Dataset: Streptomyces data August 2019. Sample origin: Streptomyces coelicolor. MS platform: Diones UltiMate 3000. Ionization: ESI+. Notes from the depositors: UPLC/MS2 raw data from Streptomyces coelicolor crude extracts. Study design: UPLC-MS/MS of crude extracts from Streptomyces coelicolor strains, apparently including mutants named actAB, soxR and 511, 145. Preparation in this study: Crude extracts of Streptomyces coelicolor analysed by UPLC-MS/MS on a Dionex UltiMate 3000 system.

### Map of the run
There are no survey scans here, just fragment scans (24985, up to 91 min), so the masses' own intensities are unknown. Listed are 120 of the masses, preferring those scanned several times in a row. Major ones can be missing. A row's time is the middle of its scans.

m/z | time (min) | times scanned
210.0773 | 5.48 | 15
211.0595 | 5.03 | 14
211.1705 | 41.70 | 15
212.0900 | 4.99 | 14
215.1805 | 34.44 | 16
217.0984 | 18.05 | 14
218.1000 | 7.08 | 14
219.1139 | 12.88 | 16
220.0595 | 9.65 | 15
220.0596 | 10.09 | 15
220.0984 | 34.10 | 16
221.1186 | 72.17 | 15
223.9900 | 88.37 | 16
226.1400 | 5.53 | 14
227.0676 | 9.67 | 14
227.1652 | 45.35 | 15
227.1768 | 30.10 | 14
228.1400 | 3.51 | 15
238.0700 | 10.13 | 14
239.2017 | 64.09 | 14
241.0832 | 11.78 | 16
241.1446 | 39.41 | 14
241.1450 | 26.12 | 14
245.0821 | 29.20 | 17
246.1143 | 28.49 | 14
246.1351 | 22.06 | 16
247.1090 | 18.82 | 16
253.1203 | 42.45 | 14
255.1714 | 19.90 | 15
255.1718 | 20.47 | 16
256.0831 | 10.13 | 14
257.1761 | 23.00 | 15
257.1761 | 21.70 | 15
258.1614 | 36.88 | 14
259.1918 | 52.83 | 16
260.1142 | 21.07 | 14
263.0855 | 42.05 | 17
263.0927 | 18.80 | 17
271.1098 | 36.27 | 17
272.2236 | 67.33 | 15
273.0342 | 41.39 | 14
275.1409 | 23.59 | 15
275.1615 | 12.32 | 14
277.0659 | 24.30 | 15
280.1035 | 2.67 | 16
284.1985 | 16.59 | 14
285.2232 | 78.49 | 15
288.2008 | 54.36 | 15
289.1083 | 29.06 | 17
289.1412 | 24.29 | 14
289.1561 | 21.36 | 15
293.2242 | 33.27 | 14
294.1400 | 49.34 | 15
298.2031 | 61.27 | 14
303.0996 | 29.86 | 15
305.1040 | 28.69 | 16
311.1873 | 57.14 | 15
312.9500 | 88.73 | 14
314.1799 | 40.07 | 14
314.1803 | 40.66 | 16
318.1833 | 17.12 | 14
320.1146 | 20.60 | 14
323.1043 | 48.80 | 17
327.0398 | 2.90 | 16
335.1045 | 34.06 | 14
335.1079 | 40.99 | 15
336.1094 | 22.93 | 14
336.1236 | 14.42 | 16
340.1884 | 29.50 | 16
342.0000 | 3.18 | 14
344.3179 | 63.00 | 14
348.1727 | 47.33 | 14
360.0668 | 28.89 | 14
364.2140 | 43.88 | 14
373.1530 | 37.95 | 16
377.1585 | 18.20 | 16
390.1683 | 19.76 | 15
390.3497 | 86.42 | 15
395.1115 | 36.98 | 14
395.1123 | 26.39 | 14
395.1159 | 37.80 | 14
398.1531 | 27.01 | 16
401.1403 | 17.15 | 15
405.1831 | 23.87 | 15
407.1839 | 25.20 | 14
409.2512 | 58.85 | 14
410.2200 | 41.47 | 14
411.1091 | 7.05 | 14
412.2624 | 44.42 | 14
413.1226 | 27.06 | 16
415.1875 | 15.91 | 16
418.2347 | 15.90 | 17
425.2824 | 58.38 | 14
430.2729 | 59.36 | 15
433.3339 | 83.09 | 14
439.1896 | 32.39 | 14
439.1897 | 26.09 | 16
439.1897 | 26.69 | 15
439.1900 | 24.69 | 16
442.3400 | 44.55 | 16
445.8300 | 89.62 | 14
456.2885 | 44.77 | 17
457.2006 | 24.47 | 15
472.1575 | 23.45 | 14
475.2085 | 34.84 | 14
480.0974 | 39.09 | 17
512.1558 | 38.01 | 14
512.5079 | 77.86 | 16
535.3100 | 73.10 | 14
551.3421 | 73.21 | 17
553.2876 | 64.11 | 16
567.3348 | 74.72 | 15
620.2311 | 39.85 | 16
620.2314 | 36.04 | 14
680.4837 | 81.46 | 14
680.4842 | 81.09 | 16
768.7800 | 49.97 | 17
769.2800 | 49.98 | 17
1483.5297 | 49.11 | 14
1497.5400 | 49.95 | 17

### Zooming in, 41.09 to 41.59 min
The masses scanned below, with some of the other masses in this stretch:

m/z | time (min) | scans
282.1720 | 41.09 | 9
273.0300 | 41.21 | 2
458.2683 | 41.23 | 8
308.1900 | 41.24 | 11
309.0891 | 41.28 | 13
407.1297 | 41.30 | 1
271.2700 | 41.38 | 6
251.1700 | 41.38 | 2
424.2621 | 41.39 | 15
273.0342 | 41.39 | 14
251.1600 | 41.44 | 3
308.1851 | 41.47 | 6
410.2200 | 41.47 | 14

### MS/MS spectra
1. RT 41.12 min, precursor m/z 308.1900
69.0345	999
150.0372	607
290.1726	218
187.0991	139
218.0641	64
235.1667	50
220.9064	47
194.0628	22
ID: Fragments with one fitting formula: 69.0345 C4H5O+. Formula candidates: C14H30NO4S+, score 0.27. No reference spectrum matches.

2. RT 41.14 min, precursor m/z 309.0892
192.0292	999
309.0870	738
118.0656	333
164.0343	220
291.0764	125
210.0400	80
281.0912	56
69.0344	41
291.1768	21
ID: Ion C17H13N2O4+, likely [M+H]+ of C17H12N2O4; structure open.
Peaks: 309.0870: C17H13N2O4+ precursor; 291.0764: C17H11N2O3+; 281.0912: C16H13N2O3+; 192.0292: C9H6NO4+; 164.0343: C8H6NO3+; 118.0656: C8H8N+; 69.0344: C4H5O+

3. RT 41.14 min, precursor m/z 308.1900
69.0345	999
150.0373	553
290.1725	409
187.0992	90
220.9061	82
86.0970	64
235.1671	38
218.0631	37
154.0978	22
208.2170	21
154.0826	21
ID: Fragments with one fitting formula: 86.0970 C5H12N+, 69.0345 C4H5O+. Formula: undetermined. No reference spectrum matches.

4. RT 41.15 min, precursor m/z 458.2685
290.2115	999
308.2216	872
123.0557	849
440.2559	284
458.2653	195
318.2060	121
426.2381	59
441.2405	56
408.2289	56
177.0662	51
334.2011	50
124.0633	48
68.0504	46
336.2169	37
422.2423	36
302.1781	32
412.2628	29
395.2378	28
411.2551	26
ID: Precursor loses H2O to 440.2559. Formula candidates: C25H36N3O5+, score 0.68. If right, neutral C25H35N3O5, [M+H]+. Under C25H36N3O5+: assigned product ions: 441.2405 C25H33N2O5+, 440.2559 C25H34N3O4+, 426.2381 C24H32N3O4+, 408.2289 C24H30N3O3+, 334.2011 C19H28NO4+, 318.2060 C19H28NO3+, 308.2216 C18H30NO3+, 290.2115 C18H28NO2+, 177.0662 C9H9N2O2+, 123.0557 C6H7N2O+, 68.0504 C4H6N+. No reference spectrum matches.

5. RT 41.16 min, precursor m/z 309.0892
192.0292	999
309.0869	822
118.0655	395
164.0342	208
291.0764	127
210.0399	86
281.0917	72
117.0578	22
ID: Ion C17H13N2O4+, likely [M+H]+ of C17H12N2O4; structure open.
Peaks: 309.0869: C17H13N2O4+ precursor; 291.0764: C17H11N2O3+; 281.0917: C16H13N2O3+; 192.0292: C9H6NO4+; 164.0342: C8H6NO3+; 118.0655: C8H8N+

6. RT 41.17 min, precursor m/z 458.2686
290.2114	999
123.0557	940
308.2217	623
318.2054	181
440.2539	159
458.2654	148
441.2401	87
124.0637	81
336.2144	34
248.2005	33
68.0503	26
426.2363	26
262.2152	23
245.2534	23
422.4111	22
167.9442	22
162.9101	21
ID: Formula candidates: C25H36N3O5+, score 0.35. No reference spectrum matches.

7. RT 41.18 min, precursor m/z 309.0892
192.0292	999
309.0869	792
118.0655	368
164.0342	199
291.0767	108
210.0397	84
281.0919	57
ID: Ion C17H13N2O4+, likely [M+H]+ of C17H12N2O4; structure open.
Peaks: 309.0869: C17H13N2O4+ precursor; 291.0767: C17H11N2O3+; 281.0919: C16H13N2O3+; 192.0292: C9H6NO4+; 164.0342: C8H6NO3+; 118.0655: C8H8N+

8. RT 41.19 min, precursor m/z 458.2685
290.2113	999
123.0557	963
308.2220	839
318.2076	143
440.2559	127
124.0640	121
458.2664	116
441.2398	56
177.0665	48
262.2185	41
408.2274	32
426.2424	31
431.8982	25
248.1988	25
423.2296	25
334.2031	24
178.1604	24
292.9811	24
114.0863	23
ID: Precursor loses H2O to 440.2559. Formula candidates: C25H36N3O5+, score 0.57. If right, neutral C25H35N3O5, [M+H]+. Under C25H36N3O5+: peaks explained: 441.2398 C25H33N2O5+, 440.2559 C25H34N3O4+, 318.2076 C19H28NO3+, 308.2220 C18H30NO3+, 290.2113 C18H28NO2+, 262.2185 C17H28NO+, 177.0665 C9H9N2O2+, 123.0557 C6H7N2O+. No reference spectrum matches.

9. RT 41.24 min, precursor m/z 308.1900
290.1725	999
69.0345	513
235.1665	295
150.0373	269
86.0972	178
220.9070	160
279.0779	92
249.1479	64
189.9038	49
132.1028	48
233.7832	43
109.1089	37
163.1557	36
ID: Fragments with one fitting formula: 86.0972 C5H12N+, 69.0345 C4H5O+. Formula: undetermined. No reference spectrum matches.

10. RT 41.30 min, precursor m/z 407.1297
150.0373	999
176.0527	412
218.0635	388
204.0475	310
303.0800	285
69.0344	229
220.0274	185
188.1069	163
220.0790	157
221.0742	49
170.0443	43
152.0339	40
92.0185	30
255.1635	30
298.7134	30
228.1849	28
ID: Precursor loses C8H13NO5 to 204.0475. Formula candidates: C19H23N2O6S+, score 0.61. If right, neutral C19H22N2O6S, [M+H]+. Under C19H23N2O6S+: fragment formulas: 303.0800 C15H15N2O3S+, 221.0742 C11H13N2OS+, 220.0790 C12H14NOS+, 220.0274 C7H10NO5S+, 218.0635 C12H12NOS+, 204.0475 C11H10NOS+, 188.1069 C12H14NO+, 176.0527 C10H10NS+, 170.0443 C7H8NO4+, 150.0373 C8H8NS+, 69.0344 C4H5O+. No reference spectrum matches.

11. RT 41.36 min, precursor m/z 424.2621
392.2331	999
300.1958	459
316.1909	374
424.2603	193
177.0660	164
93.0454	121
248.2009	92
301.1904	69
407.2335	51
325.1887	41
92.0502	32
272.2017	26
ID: Ion C25H34N3O3+, likely [M+H]+ of C25H33N3O3; structure open. A better scan would help confirm this.
Peaks: 424.2603: C25H34N3O3+ precursor; 407.2335: C25H31N2O3+; 392.2331: C24H30N3O2+; 316.1909: C19H26NO3+; 301.1904: C18H25N2O2+; 300.1958: C19H26NO2+; 248.2009: C16H26NO+; 177.0660: C9H9N2O2+; 93.0454: C5H5N2+

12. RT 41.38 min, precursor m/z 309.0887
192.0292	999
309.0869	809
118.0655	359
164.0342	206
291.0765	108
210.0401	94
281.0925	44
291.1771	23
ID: Ion C17H13N2O4+, likely [M+H]+ of C17H12N2O4; structure open.
Peaks: 309.0869: C17H13N2O4+ precursor; 291.0765: C17H11N2O3+; 281.0925: C16H13N2O3+; 192.0292: C9H6NO4+; 164.0342: C8H6NO3+; 118.0655: C8H8N+

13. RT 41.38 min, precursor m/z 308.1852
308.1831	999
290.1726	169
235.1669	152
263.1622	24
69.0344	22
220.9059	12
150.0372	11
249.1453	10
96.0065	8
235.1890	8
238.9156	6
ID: Ion C15H27NNaO4+, likely [M+Na]+ of C15H27NO4; structure open.
Peaks: 308.1831: C15H27NNaO4+ precursor; 290.1726: C15H25NNaO3+; 263.1622: C14H24NaO3+; 235.1669: C13H24NaO2+; 96.0065: C2H3NNaO2+; 69.0344: C4H5O+

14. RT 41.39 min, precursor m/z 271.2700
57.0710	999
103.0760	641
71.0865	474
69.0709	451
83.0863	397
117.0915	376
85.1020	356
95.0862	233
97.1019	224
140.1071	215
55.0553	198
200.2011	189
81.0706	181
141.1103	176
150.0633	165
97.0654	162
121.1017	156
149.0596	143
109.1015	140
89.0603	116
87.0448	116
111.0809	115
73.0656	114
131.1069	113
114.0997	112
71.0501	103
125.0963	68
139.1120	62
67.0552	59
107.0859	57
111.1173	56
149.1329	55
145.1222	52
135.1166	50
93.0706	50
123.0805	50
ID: Fragments with one fitting formula: 71.0865 C5H11+, 71.0501 C4H7O+, 69.0709 C5H9+, 67.0552 C5H7+, 57.0710 C4H9+, 55.0553 C4H7+. Formula: undetermined. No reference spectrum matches.

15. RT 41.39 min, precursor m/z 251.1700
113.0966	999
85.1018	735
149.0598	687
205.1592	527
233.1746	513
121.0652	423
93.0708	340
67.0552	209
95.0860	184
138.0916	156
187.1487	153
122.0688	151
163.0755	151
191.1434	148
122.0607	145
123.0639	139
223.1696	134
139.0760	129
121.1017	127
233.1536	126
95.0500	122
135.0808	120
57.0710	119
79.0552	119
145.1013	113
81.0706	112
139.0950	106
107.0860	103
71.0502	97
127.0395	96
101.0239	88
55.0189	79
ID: Fragments with one fitting formula: 85.1018 C6H13+. Formula: undetermined. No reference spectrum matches.

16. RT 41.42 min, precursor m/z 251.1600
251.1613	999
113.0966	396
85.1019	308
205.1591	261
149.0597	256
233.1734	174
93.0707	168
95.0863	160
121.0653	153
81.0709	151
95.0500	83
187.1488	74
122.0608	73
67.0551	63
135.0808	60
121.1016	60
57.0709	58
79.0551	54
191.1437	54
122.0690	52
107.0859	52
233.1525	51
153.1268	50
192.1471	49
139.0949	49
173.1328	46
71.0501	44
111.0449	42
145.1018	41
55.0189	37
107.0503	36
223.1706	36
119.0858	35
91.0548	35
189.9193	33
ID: Fragments with one fitting formula: 145.1018 C11H13+, 121.1016 C9H13+, 113.0966 C7H13O+, 95.0863 C7H11+, 93.0707 C7H9+, 91.0548 C7H7+, 85.1019 C6H13+, 81.0709 C6H9+, 79.0551 C6H7+, 71.0501 C4H7O+, 67.0551 C5H7+, 57.0709 C4H9+. Formula: undetermined. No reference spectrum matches.

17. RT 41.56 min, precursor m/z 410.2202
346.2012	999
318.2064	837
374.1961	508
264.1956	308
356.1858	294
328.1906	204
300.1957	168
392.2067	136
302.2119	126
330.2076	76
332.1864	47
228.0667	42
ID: Ion C21H32NO7+, likely [M+H]+ of C21H31NO7; structure open.
Peaks: 392.2067: C21H30NO6+; 374.1961: C21H28NO5+; 356.1858: C21H26NO4+; 346.2012: C20H28NO4+; 332.1864: C19H26NO4+; 330.2076: C20H28NO3+; 328.1906: C20H26NO3+; 318.2064: C19H28NO3+; 302.2119: C19H28NO2+; 300.1957: C19H26NO2+; 264.1956: C16H26NO2+

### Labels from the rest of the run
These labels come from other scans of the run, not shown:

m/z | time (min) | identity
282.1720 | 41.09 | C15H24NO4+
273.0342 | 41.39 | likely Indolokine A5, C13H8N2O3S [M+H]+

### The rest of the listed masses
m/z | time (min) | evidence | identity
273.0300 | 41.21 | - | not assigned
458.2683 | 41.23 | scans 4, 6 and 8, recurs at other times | not assigned (perhaps background, or a peak's tail)
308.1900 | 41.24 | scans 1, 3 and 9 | not assigned
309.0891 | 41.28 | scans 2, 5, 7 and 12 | probably C17H12N2O4 [M+H]+
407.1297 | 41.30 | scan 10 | not assigned
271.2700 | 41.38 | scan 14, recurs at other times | not assigned (perhaps background, or a peak's tail)
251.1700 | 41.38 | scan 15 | not assigned
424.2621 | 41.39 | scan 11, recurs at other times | probably C25H33N3O3 [M+H]+ (perhaps background, or a peak's tail)
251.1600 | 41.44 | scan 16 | not assigned
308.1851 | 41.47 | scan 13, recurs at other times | probably C15H27NO4 [M+Na]+ (perhaps background, or a peak's tail)
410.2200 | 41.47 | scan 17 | probably C21H31NO7 [M+H]+